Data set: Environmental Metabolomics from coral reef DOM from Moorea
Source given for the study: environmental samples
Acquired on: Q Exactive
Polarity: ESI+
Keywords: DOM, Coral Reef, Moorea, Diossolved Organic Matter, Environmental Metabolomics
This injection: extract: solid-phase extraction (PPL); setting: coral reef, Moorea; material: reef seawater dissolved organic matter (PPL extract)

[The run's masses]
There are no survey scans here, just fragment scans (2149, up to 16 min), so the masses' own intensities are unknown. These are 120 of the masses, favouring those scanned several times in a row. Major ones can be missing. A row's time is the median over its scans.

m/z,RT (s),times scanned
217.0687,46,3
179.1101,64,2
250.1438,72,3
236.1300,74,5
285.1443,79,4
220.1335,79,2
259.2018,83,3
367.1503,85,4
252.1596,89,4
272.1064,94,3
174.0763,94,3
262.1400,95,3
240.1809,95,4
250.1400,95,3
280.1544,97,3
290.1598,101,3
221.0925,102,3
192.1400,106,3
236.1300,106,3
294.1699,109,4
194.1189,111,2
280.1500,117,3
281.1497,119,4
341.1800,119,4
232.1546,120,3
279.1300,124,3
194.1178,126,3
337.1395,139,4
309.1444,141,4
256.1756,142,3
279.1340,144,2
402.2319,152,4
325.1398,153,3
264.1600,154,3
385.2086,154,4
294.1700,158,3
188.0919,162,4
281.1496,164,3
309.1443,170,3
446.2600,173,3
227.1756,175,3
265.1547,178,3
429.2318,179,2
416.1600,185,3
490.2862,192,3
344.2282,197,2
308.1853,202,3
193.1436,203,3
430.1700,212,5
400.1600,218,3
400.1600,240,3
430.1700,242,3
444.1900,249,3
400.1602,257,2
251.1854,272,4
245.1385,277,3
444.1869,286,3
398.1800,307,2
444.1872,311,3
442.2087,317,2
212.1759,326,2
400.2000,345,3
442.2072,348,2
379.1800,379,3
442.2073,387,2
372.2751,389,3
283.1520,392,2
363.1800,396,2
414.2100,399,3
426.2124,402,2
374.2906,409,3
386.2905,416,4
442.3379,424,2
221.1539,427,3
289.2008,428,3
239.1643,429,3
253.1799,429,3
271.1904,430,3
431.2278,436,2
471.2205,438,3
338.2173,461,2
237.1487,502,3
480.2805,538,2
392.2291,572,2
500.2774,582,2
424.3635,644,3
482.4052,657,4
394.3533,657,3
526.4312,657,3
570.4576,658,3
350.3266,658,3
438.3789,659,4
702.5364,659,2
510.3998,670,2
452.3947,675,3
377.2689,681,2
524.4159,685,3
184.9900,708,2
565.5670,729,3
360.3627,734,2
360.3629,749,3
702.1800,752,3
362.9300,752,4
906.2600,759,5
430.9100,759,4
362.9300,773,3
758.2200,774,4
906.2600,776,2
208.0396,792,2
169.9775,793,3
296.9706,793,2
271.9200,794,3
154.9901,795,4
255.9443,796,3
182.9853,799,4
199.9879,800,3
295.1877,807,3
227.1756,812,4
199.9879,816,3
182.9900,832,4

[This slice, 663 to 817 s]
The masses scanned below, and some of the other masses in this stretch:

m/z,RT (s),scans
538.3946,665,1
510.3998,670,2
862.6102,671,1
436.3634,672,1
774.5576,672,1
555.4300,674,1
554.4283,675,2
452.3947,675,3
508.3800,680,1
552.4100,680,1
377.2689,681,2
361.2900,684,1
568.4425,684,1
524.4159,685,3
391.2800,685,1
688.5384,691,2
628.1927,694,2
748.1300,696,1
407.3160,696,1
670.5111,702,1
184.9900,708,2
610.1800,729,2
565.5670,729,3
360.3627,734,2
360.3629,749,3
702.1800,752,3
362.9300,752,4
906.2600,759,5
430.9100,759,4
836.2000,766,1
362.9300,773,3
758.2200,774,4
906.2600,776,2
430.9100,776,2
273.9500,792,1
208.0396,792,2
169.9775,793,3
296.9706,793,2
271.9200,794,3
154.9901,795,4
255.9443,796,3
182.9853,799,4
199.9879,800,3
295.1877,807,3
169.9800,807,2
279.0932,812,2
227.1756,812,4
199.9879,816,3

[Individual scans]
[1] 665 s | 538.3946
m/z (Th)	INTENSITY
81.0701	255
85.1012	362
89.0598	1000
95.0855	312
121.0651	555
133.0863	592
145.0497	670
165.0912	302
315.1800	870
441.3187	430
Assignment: Low-mass fragments fit 165.0912 C10H13O2+, 145.0497 C6H9O4+, 133.0863 C6H13O3+, 121.0651 C8H9O+, 95.0855 C7H11+, 89.0598 C4H9O2+, 85.1012 C6H13+, 81.0701 C6H9+. No confident formula. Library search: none.

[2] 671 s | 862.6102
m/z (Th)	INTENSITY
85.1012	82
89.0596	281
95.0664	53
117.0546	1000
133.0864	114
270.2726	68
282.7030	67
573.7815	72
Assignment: Low-mass fragments fit 133.0864 C6H13O3+, 117.0546 C5H9O3+, 89.0596 C4H9O2+, 85.1012 C6H13+. No confident formula. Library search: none.

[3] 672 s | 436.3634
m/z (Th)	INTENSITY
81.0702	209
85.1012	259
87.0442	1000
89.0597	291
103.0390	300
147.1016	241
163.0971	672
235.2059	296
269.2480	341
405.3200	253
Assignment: Low-mass fragments fit 147.1016 C7H15O3+, 103.0390 C4H7O3+, 89.0597 C4H9O2+, 87.0442 C4H7O2+, 85.1012 C6H13+, 81.0702 C6H9+. No confident formula. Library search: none.

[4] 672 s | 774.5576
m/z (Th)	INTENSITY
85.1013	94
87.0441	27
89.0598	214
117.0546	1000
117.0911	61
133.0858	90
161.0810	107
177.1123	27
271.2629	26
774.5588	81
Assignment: [M+NH4]+ of C38H76O14; a weak lead is CCCCCCCCCCCCCOCCOCCOCCOCCOCCOCCOCCOCCOCCOCCOCCOCC(=O)OC or something close to it. Class: Carboxylic acids and derivatives.
Peaks:
  85.1013: C6H13+
  89.0598: C4H9O2+
  117.0546: C5H9O3+
  117.0911: C6H13O2+
  133.0858: C6H13O3+
  161.0810: C7H13O4+
  774.5588: precursor

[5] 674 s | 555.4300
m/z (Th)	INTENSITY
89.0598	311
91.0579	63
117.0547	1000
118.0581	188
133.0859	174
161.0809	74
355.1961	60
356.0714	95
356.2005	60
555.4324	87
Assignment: Ion C28H60NO9+, likely [M+NH4]+ of C28H56O9; structure open. Class: Carboxylic acids and derivatives. What was isolated is the M+1 isotope of that ion.

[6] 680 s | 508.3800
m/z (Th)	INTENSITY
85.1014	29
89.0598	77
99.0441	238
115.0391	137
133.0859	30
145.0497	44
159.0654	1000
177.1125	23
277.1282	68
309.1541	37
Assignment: Low-mass fragments fit 159.0654 C7H11O4+, 115.0391 C5H7O3+, 99.0441 C5H7O2+, 89.0598 C4H9O2+. No confident formula. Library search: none.

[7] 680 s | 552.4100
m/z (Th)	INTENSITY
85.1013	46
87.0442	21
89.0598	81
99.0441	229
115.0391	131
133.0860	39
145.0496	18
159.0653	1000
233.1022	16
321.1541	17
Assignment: Ion C28H58NO9+, likely [M+NH4]+ of C28H54O9; structure open. Class: Carboxylic acids and derivatives.
Peaks:
  85.1013: C6H13+
  89.0598: C4H9O2+
  99.0441: C5H7O2+
  115.0391: C5H7O3+
  159.0653: C7H11O4+
Structure candidates for C28H54O9 [M+NH4]+, most likely first:
  CCCCCCCCCCCCCOCCOCCOCCOCCOCCOC(=O)CCC(=O)OC (in silico), p=0.14
  CCCCCCCCCCCCCOCCOCCOCCOCCOCCOC(=O)CCCC(=O)O (in silico), p=0.03
  something else, p=0.83

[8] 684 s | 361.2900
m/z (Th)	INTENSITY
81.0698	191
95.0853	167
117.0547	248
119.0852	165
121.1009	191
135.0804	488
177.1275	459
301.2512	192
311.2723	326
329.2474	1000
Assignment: Low-mass fragments fit 135.0804 C9H11O+, 121.1009 C9H13+, 119.0852 C9H11+, 117.0547 C5H9O3+, 95.0853 C7H11+, 81.0698 C6H9+. No confident formula. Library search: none.

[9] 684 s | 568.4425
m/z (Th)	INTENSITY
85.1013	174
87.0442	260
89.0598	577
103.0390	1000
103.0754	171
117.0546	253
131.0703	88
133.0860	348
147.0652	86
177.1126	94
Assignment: [M+NH4]+ of C29H58O9; a weak lead is CCCCCCCCCCCCCCCOCCOCCOCCOCCOCCOCCOCC(=O)O or something close to it. Class: Carboxylic acids and derivatives.
Peaks:
  85.1013: C6H13+
  87.0442: C4H7O2+
  89.0598: C4H9O2+
  103.0390: C4H7O3+
  103.0754: C5H11O2+
  117.0546: C5H9O3+
  131.0703: C6H11O3+
  133.0860: C6H13O3+
  147.0652: C6H11O4+
  177.1126: C8H17O4+

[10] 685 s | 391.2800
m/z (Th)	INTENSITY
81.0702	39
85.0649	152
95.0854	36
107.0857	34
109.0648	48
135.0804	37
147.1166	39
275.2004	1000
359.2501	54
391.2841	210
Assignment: Low-mass fragments fit 85.0649 C5H9O+. Candidate ion formulas, none certain: C19H39N2O6+ 0.19. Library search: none.

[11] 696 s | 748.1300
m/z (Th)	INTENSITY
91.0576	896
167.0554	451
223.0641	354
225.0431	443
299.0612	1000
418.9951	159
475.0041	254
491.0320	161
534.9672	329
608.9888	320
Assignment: Reads as siloxane background ion.

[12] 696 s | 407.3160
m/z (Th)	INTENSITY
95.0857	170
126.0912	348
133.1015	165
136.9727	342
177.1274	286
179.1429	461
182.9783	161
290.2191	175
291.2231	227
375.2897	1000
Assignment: Ion C25H43O4+, likely [M+H]+ of C25H42O4; structure open. A better scan would help confirm this.
Peaks:
  95.0857: C7H11+
  133.1015: C10H13+
  177.1274: C12H17O+
  179.1429: C12H19O+
  375.2897: C24H39O3+ (CH4O lost)

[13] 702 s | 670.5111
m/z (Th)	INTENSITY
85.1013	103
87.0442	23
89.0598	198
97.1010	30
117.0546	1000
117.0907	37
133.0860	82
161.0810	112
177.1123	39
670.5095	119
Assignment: Best ion formula, uncertain: C34H72NO11+. The call may need more than this one scan.
Peaks:
  85.1013: C6H13+
  89.0598: C4H9O2+
  117.0546: C5H9O3+
  133.0860: C6H13O3+
  161.0810: C7H13O4+
  670.5095: precursor
Structure candidates for C34H68O11 [M+NH4]+, most likely first:
  CCCCCCCCCCCCCCCC(=O)OCCOCCOCCOCCOCCOCCOCCOCCOCCO, p=0.21
  something else, p=0.79

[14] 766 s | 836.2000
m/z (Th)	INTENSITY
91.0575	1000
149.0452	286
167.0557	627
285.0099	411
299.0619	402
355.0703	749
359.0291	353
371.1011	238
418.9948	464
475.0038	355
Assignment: Reads as siloxane background ion.

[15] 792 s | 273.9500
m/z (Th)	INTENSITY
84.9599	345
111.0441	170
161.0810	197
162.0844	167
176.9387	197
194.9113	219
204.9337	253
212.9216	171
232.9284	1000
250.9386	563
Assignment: Reads as inorganic or metal-containing ion.

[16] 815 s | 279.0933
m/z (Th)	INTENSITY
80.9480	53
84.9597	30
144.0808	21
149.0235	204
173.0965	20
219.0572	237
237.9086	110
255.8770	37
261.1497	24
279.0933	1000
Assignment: Ion formula C18H16OP+; adduct and structure open. A better scan would help confirm this.

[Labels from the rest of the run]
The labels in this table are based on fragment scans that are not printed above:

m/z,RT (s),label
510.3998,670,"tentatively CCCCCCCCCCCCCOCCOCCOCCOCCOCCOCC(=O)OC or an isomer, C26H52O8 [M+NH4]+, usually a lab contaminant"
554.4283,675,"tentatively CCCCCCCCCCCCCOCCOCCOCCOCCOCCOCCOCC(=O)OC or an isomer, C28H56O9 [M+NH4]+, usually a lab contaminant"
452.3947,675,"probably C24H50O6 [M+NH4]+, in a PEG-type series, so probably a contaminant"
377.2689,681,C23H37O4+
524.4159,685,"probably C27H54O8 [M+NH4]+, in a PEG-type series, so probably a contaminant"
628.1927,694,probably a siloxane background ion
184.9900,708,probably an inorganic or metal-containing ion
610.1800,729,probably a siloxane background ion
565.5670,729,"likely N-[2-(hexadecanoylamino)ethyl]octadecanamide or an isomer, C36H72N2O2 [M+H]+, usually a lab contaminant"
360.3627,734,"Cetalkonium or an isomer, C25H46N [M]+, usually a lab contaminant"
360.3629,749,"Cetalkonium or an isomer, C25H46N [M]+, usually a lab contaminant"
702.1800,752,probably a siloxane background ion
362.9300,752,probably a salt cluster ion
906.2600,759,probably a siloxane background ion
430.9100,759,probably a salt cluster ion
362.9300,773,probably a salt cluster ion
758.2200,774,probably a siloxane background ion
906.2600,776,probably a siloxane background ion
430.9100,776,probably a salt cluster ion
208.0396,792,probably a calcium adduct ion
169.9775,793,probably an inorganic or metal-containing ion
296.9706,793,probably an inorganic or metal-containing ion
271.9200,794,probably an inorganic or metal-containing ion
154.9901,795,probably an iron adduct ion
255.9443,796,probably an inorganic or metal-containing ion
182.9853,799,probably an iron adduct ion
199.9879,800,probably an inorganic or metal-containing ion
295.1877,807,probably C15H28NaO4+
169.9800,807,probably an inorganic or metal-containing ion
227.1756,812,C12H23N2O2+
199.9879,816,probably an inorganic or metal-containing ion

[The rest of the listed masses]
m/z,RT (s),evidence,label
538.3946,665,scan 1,unknown
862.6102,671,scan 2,unknown
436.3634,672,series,"probably an ethoxylated polymer, one of a series with steps of C2H4O"
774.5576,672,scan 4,"tentatively CCCCCCCCCCCCCOCCOCCOCCOCCOCCOCCOCCOCCOCCOCCOCCOCC(=O)OC or an isomer, C38H76O14 [M+NH4]+, usually a lab contaminant"
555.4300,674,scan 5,perhaps an isotope peak of C28H60NO9+
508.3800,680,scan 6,unknown
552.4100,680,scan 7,probably C28H54O9 [M+NH4]+
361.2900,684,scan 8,unknown
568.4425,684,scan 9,"tentatively CCCCCCCCCCCCCCCOCCOCCOCCOCCOCCOCCOCC(=O)O or an isomer, C29H58O9 [M+NH4]+, usually a lab contaminant"
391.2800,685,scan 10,unknown
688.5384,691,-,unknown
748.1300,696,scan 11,probably a siloxane background ion
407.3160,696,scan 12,probably C25H42O4 [M+H]+
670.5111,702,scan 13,tentatively C34H72NO11+
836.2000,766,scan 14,probably a siloxane background ion
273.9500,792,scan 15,probably an inorganic or metal-containing ion
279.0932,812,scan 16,probably C18H16OP+